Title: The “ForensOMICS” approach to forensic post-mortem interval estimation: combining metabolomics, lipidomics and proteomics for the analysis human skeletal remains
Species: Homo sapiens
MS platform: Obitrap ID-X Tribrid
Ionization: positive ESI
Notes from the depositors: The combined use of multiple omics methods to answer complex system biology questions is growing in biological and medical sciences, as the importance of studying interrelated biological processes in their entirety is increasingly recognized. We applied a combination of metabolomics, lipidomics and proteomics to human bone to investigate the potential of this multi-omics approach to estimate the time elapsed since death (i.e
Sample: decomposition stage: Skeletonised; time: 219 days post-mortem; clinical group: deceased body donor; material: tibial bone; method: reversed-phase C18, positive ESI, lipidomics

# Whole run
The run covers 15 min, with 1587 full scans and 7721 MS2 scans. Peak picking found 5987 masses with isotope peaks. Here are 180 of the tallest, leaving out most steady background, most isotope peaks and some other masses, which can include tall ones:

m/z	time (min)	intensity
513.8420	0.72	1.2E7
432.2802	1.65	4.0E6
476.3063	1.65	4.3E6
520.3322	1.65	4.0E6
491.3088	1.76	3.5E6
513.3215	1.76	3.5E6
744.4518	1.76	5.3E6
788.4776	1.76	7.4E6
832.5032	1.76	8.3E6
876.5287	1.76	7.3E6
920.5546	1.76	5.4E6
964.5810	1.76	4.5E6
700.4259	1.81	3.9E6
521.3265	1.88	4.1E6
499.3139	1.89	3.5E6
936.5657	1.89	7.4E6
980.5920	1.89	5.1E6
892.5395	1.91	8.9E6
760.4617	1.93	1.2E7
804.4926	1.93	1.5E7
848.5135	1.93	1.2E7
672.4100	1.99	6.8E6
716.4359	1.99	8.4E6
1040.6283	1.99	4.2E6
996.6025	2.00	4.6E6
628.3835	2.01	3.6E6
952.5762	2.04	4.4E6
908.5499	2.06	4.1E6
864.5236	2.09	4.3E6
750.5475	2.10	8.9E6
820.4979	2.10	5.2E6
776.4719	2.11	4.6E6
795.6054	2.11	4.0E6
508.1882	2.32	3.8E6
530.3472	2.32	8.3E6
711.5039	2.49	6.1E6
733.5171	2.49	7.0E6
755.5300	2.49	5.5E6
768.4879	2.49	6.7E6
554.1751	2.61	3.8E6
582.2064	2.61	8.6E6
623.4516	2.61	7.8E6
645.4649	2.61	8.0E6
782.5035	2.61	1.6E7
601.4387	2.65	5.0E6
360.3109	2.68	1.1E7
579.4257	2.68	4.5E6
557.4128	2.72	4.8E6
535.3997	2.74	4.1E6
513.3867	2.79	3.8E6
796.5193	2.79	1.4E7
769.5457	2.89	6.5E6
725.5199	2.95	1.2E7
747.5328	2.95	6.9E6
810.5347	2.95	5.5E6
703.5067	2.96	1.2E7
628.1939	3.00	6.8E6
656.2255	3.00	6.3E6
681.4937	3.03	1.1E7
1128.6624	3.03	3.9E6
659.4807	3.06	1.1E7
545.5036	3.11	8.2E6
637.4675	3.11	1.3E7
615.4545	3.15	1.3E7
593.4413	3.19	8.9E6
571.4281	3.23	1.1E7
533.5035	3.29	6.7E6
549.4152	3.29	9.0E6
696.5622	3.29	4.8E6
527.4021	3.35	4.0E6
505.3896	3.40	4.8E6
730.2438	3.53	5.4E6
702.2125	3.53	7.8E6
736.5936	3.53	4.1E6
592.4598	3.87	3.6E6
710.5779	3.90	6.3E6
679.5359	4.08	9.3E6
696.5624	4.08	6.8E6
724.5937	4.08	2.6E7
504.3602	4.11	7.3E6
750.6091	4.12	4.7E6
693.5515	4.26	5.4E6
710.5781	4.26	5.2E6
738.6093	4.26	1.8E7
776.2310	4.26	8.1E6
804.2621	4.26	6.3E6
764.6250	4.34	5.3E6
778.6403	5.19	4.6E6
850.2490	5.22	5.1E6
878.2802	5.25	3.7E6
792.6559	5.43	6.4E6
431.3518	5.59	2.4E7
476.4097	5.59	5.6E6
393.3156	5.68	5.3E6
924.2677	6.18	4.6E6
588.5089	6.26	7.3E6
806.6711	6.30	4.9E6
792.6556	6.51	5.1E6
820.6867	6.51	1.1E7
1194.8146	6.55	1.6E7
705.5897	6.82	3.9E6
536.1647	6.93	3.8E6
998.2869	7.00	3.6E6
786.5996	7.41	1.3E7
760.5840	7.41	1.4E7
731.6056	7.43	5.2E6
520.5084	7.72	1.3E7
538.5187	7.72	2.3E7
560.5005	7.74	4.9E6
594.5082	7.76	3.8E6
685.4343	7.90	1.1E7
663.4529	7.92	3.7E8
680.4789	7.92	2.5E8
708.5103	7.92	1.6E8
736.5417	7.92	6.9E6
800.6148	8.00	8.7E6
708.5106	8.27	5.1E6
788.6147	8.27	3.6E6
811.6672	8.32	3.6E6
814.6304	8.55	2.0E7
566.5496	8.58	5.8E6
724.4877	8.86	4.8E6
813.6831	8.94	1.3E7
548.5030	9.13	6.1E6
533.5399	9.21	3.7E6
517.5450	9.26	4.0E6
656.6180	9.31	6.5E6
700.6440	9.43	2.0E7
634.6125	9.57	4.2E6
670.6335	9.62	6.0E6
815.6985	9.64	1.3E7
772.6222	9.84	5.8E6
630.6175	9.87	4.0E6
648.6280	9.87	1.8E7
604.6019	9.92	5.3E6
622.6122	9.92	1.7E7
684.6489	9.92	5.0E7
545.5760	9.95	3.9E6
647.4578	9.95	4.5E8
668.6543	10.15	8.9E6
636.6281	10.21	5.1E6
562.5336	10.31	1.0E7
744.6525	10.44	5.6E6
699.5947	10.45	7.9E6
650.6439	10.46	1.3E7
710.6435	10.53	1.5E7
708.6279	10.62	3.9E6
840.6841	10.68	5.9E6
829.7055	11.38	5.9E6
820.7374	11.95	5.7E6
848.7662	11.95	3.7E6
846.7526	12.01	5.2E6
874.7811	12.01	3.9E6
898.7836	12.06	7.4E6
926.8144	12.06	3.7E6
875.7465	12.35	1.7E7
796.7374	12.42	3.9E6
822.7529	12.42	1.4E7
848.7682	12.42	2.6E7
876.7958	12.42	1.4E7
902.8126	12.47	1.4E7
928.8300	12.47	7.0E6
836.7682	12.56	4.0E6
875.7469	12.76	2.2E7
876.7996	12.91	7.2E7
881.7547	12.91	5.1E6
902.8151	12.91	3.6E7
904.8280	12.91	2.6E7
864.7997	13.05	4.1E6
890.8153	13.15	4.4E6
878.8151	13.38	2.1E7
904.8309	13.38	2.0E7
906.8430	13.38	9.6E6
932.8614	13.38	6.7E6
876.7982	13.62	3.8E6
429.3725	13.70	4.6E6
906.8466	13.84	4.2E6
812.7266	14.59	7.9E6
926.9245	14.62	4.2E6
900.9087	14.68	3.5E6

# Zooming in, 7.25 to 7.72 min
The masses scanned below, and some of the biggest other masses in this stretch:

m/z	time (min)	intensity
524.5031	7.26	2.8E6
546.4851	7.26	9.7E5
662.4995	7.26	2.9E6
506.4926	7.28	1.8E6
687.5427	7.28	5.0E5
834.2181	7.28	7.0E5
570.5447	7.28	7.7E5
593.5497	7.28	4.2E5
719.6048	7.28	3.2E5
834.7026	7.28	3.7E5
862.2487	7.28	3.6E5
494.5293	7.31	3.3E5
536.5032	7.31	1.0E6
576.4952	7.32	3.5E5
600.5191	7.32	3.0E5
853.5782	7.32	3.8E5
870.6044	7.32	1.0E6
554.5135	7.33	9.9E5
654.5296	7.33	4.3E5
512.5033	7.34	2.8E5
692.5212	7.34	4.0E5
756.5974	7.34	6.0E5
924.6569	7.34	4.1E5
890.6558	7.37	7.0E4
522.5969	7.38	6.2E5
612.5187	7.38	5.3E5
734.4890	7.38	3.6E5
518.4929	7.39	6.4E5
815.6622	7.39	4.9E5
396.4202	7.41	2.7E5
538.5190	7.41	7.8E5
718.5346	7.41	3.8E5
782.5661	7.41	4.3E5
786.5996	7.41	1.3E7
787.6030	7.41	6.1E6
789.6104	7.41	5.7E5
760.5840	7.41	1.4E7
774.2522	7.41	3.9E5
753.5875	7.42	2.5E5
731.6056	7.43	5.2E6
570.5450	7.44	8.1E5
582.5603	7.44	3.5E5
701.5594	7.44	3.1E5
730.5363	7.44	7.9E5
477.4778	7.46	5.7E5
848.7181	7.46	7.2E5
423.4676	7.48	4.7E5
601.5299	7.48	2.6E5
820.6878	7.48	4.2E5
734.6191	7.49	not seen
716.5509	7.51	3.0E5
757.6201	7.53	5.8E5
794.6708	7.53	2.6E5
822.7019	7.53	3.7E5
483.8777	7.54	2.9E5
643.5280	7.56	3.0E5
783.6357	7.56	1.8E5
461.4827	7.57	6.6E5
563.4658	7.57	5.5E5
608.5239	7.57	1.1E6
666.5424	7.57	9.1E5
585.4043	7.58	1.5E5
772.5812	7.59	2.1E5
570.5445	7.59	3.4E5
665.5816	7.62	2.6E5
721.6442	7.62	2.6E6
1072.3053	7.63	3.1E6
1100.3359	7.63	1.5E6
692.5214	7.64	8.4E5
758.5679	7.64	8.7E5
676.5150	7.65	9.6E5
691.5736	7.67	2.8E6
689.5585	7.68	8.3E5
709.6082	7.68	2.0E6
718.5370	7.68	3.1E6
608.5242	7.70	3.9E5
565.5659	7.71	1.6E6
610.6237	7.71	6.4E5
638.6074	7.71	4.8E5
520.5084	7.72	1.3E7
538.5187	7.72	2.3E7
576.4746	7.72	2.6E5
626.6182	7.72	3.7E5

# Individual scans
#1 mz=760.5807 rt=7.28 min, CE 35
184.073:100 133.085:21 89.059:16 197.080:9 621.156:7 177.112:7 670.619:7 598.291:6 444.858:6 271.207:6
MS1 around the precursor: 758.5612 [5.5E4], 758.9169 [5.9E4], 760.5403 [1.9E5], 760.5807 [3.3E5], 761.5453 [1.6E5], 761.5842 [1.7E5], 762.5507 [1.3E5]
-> phosphatidylcholine; PC 34:1; C42H82NO8P; [M+H]+.
Peaks:
197.080 C10H13O4+
184.073 C5H15NO4P+

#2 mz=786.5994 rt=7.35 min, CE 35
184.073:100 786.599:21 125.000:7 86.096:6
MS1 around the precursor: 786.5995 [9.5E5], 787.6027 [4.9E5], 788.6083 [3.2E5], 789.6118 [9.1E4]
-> Composition C44H85NO8P+; not identified further. Class: Glycerophospholipids.
Peaks:
786.599 C44H85NO8P+ (precursor)
184.073 C5H15NO4P+
125.000 C2H6O4P+
86.096 C5H12N+

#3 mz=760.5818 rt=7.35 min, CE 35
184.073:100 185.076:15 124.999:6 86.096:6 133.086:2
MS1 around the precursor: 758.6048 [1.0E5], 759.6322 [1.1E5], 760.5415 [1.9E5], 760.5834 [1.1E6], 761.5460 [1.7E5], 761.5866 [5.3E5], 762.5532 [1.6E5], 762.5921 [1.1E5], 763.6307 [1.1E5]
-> Fragments are those of a phosphatidylcholine. Mass fits PC 34:1, C42H82NO8P, as [M+H]+.
Peaks:
184.073 C5H15NO4P+
124.999 C2H6O4P+
86.096 C5H12N+

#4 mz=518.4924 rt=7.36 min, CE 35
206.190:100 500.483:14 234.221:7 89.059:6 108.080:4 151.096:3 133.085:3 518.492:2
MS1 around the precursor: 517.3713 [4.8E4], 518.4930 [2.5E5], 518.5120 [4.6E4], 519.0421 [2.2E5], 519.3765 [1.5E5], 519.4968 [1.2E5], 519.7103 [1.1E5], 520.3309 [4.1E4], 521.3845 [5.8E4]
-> Likely formula C34H65NO3 ([M+H-H2O]+, ion C34H64NO2+). Class: Fatty Acyls.
Peaks:
518.492 C34H64NO2+ (precursor)
500.483 C34H62NO+ (H2O lost)
234.221 C16H28N+
206.190 C14H24N+

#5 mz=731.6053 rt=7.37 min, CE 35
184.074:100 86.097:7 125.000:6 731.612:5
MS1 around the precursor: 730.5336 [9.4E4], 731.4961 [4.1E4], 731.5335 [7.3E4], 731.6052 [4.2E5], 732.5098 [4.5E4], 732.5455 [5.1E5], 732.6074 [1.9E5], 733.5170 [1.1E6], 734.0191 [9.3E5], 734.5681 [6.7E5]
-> SM 36:1;O2, C41H83N2O6P, [M+H]+; sphingomyelin by its class-specific fragments.
Peaks:
731.612 C41H84N2O6P+ (precursor)
125.000 C2H6O4P+
86.097 C5H12N+

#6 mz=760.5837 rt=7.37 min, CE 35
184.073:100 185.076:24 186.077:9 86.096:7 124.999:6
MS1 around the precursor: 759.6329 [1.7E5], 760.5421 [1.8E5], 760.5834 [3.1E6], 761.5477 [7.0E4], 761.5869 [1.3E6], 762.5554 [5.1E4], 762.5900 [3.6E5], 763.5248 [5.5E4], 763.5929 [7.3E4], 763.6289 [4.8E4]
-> Level 3: PC 34:1 | C42H82NO8P | [M+H]+.
Peaks:
184.073 C5H15NO4P+
124.999 C2H6O4P+
86.096 C5H12N+

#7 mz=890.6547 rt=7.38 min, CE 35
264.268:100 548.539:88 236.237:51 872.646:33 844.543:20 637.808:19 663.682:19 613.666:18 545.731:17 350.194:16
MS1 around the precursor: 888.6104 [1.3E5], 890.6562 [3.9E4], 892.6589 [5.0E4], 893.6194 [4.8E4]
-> [M+H]+ of Hex2Cer 36:1;O2, C48H91NO13.
Peaks:
872.646 C48H90NO12+ (H2O lost)
548.539 C36H70NO2+
264.268 C18H34N+
236.237 C16H30N+

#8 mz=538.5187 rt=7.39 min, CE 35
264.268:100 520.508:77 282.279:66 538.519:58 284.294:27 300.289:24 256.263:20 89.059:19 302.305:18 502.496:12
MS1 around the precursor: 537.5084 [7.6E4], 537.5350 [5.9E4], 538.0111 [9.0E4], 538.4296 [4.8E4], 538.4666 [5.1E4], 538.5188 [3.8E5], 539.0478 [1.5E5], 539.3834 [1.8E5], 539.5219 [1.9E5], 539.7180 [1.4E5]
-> Fragments are those of a ceramide. Mass fits Cer 18:1;O2/16:0, C34H67NO3, as [M+H]+.
Peaks:
538.519 C34H68NO3+ (precursor)
520.508 C34H66NO2+ (H2O lost)
502.496 C34H64NO+ (2 H2O lost)
302.305 C18H40NO2+
300.289 C18H38NO2+
284.294 C18H38NO+
282.279 C18H36NO+
264.268 C18H34N+
256.263 C16H34NO+

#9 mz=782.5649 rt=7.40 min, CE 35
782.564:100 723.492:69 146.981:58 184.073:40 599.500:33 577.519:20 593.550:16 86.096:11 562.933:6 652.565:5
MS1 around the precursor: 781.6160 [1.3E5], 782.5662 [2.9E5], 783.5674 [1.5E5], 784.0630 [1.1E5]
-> Appears at about the same time as scan 1, and together they fit one molecule, C42H82NO8P, as [M+H]+ there and [M+Na]+ here. [M+Na]+ of PC 34:1, C42H82NO8P.
Peaks:
782.564 C42H82NNaO8P+ (precursor)
723.492 C39H73NaO8P+ (C3H9N lost)
593.550 C38H73O4+
577.519 C37H69O4+
146.981 C2H5NaO4P+
86.096 C5H12N+

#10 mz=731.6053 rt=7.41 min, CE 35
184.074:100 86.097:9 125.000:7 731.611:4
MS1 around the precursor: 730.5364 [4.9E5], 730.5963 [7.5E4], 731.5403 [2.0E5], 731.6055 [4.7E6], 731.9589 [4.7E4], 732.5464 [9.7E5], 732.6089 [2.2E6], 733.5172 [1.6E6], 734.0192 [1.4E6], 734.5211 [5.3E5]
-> Composition C41H84N2O6P+; not identified further.
Peaks:
731.611 C41H84N2O6P+ (precursor)
125.000 C2H6O4P+
86.097 C5H12N+

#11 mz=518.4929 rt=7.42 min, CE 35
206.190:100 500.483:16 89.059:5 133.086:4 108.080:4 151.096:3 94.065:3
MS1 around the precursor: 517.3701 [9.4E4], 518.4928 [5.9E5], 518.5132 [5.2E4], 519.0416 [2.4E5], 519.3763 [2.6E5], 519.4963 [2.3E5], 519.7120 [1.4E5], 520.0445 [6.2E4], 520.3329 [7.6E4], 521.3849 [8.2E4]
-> Composition C34H64NO2+; not identified further. Class: Fatty Acyls.
Peaks:
500.483 C34H62NO+ (H2O lost)
206.190 C14H24N+

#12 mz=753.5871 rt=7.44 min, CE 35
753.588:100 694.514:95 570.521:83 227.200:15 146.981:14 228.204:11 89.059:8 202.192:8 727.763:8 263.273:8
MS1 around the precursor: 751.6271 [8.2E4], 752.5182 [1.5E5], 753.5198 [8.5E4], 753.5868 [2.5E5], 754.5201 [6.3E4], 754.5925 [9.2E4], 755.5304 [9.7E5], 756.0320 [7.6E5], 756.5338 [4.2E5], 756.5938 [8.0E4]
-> Comes out with scan 5, and together they fit one molecule, C41H83N2O6P, as [M+H]+ there and [M+Na]+ here. [M+Na]+ of SM 36:1;O2, C41H83N2O6P.
Peaks:
753.588 C41H83N2NaO6P+ (precursor)
694.514 C38H74NNaO6P+ (C3H9N lost)
263.273 C19H35+
227.200 C14H27O2+
146.981 C2H5NaO4P+

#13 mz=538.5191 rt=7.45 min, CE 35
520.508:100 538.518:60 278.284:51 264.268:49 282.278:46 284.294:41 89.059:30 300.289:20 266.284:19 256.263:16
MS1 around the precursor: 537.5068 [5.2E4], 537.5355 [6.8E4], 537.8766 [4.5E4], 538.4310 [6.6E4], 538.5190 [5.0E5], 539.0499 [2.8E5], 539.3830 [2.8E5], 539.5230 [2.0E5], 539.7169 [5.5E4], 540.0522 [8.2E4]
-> ceramide; Cer 34:1;O2; C34H67NO3; [M+H]+.
Peaks:
538.518 C34H68NO3+ (precursor)
520.508 C34H66NO2+ (H2O lost)
300.289 C18H38NO2+
284.294 C18H38NO+
282.278 C18H36NO+
278.284 C19H36N+
266.284 C18H36N+
264.268 C18H34N+
256.263 C16H34NO+

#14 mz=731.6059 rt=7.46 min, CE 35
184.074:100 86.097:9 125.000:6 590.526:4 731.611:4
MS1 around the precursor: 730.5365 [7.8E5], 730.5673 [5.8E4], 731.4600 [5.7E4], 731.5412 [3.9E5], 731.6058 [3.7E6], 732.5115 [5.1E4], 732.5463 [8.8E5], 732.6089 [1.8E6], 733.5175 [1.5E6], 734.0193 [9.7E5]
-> Composition C41H84N2O6P+; not identified further.
Peaks:
731.611 C41H84N2O6P+ (precursor)
125.000 C2H6O4P+
86.097 C5H12N+

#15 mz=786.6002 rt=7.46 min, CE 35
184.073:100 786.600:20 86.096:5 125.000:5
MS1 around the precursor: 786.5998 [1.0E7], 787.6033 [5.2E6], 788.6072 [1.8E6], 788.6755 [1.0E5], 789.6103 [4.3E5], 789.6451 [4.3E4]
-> Composition C44H85NO8P+; not identified further.
Peaks:
786.600 C44H85NO8P+ (precursor)
184.073 C5H15NO4P+
125.000 C2H6O4P+
86.096 C5H12N+

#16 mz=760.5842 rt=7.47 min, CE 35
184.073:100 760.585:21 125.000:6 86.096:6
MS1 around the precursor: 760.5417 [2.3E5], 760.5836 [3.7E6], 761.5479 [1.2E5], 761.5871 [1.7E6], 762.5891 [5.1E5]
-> Likely formula C42H82NO8P ([M+H]+, ion C42H83NO8P+). Class: Glycerophospholipids.
Peaks:
760.585 C42H83NO8P+ (precursor)
184.073 C5H15NO4P+
125.000 C2H6O4P+
86.096 C5H12N+

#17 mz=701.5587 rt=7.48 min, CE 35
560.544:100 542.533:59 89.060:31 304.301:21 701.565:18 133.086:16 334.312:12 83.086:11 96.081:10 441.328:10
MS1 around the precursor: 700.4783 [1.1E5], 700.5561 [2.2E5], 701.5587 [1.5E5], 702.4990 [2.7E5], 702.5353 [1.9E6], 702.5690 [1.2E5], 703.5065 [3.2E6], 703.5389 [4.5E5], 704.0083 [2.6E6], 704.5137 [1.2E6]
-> Tentatively the lipid PE-Cer 37:2;O2 (C39H77N2O6P, [M+H]+).
Peaks:
701.565 C39H78N2O6P+ (precursor)
96.081 C6H10N+
83.086 C6H11+

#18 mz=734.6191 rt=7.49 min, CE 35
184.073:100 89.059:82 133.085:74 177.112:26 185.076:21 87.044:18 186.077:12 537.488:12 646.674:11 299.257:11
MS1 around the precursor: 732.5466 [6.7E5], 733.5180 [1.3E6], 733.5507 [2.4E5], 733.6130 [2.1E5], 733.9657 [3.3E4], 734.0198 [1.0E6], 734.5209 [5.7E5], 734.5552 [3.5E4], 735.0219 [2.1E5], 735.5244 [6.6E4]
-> Fragments with one fitting formula: 89.059 C4H9O2+, 87.044 C4H7O2+.

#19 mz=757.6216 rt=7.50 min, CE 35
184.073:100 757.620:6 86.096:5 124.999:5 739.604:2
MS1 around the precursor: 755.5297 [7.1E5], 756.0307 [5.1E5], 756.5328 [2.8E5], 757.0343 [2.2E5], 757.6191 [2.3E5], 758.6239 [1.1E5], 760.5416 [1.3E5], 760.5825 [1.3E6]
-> sphingomyelin; SM 38:2;O2; C43H85N2O6P; [M+H]+.
Peaks:
757.620 C43H86N2O6P+ (precursor)
184.073 C5H15NO4P+
124.999 C2H6O4P+
86.096 C5H12N+

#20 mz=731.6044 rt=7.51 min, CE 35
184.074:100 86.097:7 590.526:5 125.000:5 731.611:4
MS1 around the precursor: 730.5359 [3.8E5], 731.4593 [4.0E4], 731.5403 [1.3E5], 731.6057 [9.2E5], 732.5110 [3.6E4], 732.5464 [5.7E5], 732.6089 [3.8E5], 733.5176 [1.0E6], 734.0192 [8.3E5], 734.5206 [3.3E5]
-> Composition C41H84N2O6P+; not identified further. Class: Sphingolipids.
Peaks:
731.611 C41H84N2O6P+ (precursor)
590.526 C34H73NO4P+
125.000 C2H6O4P+
86.097 C5H12N+

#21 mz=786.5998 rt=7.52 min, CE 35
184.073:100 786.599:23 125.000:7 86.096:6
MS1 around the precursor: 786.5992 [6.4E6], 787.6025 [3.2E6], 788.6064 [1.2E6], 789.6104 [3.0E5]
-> Composition C44H85NO8P+; not identified further. Class: Glycerophospholipids.
Peaks:
786.599 C44H85NO8P+ (precursor)
184.073 C5H15NO4P+
125.000 C2H6O4P+
86.096 C5H12N+

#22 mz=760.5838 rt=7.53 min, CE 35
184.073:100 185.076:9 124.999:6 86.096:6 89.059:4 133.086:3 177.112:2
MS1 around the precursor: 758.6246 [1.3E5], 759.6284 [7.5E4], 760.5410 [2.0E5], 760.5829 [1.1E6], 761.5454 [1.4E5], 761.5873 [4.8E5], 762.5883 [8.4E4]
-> phosphatidylcholine; PC 34:1; C42H82NO8P; [M+H]+.
Peaks:
184.073 C5H15NO4P+
124.999 C2H6O4P+
86.096 C5H12N+

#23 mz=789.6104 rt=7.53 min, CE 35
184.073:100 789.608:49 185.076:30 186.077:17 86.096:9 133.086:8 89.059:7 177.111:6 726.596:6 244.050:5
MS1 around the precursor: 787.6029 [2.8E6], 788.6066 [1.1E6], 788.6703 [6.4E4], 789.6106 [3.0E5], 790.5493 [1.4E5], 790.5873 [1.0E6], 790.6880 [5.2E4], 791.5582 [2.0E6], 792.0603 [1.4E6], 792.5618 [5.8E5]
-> Composition C43H86N2O8P+; not identified further. Another ion of the same compound would help confirm this.
Peaks:
789.608 C43H86N2O8P+ (precursor)
184.073 C5H15NO4P+
86.096 C5H12N+

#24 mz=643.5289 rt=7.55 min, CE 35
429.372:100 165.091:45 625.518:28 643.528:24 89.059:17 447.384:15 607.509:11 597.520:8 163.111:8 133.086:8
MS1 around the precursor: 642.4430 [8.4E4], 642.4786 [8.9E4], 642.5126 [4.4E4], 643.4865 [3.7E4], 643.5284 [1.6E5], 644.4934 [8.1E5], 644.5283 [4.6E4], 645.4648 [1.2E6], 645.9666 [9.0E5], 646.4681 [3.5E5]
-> Likely formula C41H70O5 ([M+H]+, ion C41H71O5+).
Peaks:
643.528 C41H71O5+ (precursor)
625.518 C41H69O4+ (H2O lost)
607.509 C41H67O3+ (2 H2O lost)
597.520 C40H69O3+ (CH2O2 lost)
447.384 C29H51O3+
429.372 C29H49O2+
165.091 C10H13O2+
163.111 C11H15O+

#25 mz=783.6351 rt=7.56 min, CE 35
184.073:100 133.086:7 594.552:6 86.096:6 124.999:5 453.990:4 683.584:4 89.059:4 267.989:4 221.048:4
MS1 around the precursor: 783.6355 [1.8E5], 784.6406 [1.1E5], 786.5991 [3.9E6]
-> sphingomyelin; SM 40:3;O2; C45H87N2O6P; [M+H]+.
Peaks:
683.584 C40H80N2O4P+
184.073 C5H15NO4P+
124.999 C2H6O4P+
86.096 C5H12N+

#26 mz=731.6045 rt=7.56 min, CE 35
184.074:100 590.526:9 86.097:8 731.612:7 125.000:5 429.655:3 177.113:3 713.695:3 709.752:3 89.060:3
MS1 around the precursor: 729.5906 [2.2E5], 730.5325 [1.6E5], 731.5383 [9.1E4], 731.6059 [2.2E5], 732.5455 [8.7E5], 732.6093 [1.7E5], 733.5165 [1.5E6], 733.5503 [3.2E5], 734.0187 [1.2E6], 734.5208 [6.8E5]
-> Fragments are those of a sphingomyelin. Mass fits SM 36:1;O2, C41H83N2O6P, as [M+H]+. Only the total of carbons and double bonds is known.
Peaks:
731.612 C41H84N2O6P+ (precursor)
590.526 C34H73NO4P+
125.000 C2H6O4P+
86.097 C5H12N+

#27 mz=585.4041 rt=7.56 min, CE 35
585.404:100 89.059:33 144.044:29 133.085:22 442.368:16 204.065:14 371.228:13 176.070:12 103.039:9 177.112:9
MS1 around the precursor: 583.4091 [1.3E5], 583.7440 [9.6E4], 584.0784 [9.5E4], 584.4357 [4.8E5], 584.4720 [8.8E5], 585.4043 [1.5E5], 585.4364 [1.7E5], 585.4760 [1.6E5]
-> Fragments with one fitting formula: 103.039 C4H7O3+, 89.059 C4H9O2+. The spectrum may be mixed.

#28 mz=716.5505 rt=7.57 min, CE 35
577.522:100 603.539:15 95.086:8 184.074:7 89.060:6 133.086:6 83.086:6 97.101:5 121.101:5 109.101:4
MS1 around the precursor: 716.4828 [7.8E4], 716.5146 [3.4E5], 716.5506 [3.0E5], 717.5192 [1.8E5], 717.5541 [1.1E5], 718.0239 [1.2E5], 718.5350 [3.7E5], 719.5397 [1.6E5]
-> Ion formula probably C36H78NO12+. The call may need more than this one scan. The spectrum may be mixed.

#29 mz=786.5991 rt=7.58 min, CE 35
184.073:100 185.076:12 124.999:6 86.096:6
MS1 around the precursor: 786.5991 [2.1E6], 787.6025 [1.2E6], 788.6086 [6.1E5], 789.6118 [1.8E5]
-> phosphatidylcholine; PC 36:2; C44H84NO8P; [M+H]+.
Peaks:
184.073 C5H15NO4P+
124.999 C2H6O4P+
86.096 C5H12N+

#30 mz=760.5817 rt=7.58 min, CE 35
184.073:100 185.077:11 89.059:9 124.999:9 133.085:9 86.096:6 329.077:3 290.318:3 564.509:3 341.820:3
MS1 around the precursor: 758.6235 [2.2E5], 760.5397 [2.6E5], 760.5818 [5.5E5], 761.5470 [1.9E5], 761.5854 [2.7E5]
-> Level 3: PC 34:1 | C42H82NO8P | [M+H]+.
Peaks:
184.073 C5H15NO4P+
124.999 C2H6O4P+
86.096 C5H12N+

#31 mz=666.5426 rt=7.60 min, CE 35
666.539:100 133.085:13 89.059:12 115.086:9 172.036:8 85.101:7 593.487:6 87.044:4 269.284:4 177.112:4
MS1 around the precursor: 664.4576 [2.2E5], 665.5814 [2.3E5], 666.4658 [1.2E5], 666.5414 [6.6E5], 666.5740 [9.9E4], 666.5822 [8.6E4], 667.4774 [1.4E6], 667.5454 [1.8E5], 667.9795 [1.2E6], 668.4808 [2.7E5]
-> Fragments with one fitting formula: 115.086 C5H11N2O+, 89.059 C4H9O2+, 87.044 C4H7O2+, 85.101 C6H13+.

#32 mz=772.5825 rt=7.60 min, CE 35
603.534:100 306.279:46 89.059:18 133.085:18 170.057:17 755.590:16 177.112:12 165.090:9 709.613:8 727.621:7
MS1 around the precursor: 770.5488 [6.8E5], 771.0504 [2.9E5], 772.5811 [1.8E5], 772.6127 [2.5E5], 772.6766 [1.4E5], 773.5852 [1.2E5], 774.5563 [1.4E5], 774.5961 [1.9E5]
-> [M+H]+ of C43H82NO8P; a weak lead is PE-NMe2(20:1(11Z)/16:1(9Z)), CCCCCCC=CCCCCCCCC(=O)OC(COC(=O)CCCCCCCCCC=CCCCCCCCC)COP(=O)(O)OCCN(C)C or something close to it. Class: Glycerophospholipids. The spectrum may be mixed.
Peaks:
603.534 C39H71O4+
306.279 C20H36NO+
170.057 C4H13NO4P+
165.090 C10H13O2+

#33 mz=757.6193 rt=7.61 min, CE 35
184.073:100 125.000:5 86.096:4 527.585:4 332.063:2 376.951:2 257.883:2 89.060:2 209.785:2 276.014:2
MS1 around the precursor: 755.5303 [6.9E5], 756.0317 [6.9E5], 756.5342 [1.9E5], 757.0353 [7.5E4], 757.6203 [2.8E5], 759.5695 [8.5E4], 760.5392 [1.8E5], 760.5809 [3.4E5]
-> [M+H]+ of SM 38:2;O2, C43H85N2O6P (rule-based lipid annotation).
Peaks:
184.073 C5H15NO4P+
125.000 C2H6O4P+
86.096 C5H12N+

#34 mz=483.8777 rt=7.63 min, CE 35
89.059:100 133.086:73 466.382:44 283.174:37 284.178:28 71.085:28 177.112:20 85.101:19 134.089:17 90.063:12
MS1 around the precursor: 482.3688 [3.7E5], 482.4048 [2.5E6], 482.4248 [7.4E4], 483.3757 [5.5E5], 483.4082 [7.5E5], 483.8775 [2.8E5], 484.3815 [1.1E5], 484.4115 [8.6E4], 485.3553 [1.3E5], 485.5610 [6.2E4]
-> Fragments with one fitting formula: 89.059 C4H9O2+, 85.101 C6H13+, 71.085 C5H11+. The spectrum may be mixed.

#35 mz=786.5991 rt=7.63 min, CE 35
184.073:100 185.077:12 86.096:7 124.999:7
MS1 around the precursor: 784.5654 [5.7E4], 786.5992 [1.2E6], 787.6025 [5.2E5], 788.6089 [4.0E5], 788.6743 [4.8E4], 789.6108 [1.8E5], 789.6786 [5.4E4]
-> Level 3: PC 36:2 | C44H84NO8P | [M+H]+.
Peaks:
184.073 C5H15NO4P+
124.999 C2H6O4P+
86.096 C5H12N+

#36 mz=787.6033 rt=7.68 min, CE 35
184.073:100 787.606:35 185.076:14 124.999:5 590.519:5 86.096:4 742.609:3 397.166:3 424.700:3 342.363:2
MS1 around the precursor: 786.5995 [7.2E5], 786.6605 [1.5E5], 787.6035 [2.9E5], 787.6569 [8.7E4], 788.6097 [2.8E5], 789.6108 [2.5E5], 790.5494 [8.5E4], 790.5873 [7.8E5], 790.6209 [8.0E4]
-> Composition C44H85NO8P+; not identified further. Class: Glycerophospholipids. What was isolated is the M+1 isotope of that ion.

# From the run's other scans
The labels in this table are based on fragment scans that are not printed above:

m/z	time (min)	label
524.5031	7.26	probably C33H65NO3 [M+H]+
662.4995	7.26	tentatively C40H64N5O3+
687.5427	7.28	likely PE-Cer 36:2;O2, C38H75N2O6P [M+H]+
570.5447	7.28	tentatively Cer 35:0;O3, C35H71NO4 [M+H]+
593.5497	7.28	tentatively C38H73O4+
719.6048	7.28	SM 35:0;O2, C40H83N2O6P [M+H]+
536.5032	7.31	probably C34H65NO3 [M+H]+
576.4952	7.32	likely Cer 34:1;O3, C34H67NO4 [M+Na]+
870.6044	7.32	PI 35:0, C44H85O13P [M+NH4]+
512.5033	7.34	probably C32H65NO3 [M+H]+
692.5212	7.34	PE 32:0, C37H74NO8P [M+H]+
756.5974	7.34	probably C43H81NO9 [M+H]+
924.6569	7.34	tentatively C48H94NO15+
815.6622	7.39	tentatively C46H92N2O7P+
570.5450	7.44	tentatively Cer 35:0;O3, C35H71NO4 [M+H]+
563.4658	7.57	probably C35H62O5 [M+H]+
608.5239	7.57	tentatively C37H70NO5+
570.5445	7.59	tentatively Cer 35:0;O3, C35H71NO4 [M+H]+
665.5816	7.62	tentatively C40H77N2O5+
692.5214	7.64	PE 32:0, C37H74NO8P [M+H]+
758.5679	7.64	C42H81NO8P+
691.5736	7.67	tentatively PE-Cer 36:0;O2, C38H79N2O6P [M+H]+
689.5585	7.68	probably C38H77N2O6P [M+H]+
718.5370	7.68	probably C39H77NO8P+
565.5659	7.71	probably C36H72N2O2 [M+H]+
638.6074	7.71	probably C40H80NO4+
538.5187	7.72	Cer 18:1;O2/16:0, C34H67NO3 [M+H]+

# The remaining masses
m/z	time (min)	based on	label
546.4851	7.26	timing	probably [M+Na]+ of the molecule that gives 524.5031 (C33H65NO3)
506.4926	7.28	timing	probably [M+H-H2O]+ of the molecule that gives 524.5031 (C33H65NO3)
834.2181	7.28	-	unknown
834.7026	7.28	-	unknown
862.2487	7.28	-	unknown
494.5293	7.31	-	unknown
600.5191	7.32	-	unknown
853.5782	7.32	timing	probably [M+H]+ of the molecule that gives 870.6044 (PI 35:0)
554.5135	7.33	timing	probably [M+H]+ of the molecule that gives 576.4952 (likely Cer 34:1;O3)
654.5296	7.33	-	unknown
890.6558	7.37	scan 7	Hex2Cer 36:1;O2, C48H91NO13 [M+H]+
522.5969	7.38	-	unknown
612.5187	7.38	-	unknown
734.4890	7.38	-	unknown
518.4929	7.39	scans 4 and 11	probably C34H65NO3 [M+H-H2O]+
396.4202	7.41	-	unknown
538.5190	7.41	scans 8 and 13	Cer 18:1;O2/16:0, C34H67NO3 [M+H]+
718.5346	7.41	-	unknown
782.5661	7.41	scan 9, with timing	probably [M+Na]+ of the molecule that gives 760.5840 (PC 34:1)
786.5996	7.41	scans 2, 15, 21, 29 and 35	PC 36:2, C44H84NO8P [M+H]+
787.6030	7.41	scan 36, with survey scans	probably an isotope peak of 786.5996
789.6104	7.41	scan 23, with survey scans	probably an isotope peak of 786.5996, and not the ion that its scan alone suggests
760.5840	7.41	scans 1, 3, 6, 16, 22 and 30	PC 34:1, C42H82NO8P [M+H]+
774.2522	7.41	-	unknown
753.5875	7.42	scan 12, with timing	probably [M+Na]+ of the molecule that gives 731.6056 (SM 36:1;O2)
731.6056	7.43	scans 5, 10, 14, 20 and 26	SM 36:1;O2, C41H83N2O6P [M+H]+
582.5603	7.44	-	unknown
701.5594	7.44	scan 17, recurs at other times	tentatively PE-Cer 37:2;O2, C39H77N2O6P [M+H]+ (perhaps background, or a peak's tail)
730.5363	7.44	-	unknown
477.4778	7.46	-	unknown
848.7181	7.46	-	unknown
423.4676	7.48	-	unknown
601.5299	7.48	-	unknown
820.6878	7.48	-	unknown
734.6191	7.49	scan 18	unknown
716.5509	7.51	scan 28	tentatively C36H78NO12+ (the spectrum may be mixed)
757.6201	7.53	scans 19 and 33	SM 38:2;O2, C43H85N2O6P [M+H]+
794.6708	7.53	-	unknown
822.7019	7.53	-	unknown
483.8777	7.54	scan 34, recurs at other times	unknown (perhaps background, or a peak's tail)
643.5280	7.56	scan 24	probably C41H70O5 [M+H]+
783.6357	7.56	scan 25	SM 40:3;O2, C45H87N2O6P [M+H]+
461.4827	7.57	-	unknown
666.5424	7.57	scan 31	unknown
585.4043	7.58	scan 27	unknown
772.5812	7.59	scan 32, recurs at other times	tentatively PE-NMe2(20:1(11Z)/16:1(9Z)) or an isomer, C43H82NO8P [M+H]+ (the spectrum may be mixed) (perhaps background, or a peak's tail)
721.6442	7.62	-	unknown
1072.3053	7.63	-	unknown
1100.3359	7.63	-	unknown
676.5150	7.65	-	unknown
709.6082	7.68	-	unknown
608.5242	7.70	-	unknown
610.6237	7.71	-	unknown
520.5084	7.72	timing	probably [M+H-H2O]+ of the molecule that gives 538.5187 (Cer 18:1;O2/16:0)
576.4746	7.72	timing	probably [M+K]+ of the molecule that gives 538.5187 (Cer 18:1;O2/16:0)
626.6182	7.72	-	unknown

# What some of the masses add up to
- At 7.26 min, 3 masses probably come from one molecule, C33H65NO3: 524.5031 [M+H]+, 546.4851 [M+Na]+ and 506.4926 [M+H-H2O]+.
- At 7.32 min, 2 masses probably come from one molecule, PI 35:0 (C44H85O13P): 870.6044 [M+NH4]+ and 853.5782 [M+H]+.
- At 7.32 min, 2 masses probably come from one molecule, likely Cer 34:1;O3 (C34H67NO4): 576.4952 [M+Na]+ and 554.5135 [M+H]+.
- At 7.41 min, 2 masses probably come from one molecule, PC 34:1 (C42H82NO8P): 760.5840 [M+H]+ and 782.5661 [M+Na]+.
- At 7.43 min, 2 masses probably come from one molecule, SM 36:1;O2 (C41H83N2O6P): 731.6056 [M+H]+ and 753.5875 [M+Na]+.
- At 7.72 min, 3 masses probably come from one molecule, Cer 18:1;O2/16:0 (C34H67NO3): 538.5187 [M+H]+, 576.4746 [M+K]+ and 520.5084 [M+H-H2O]+.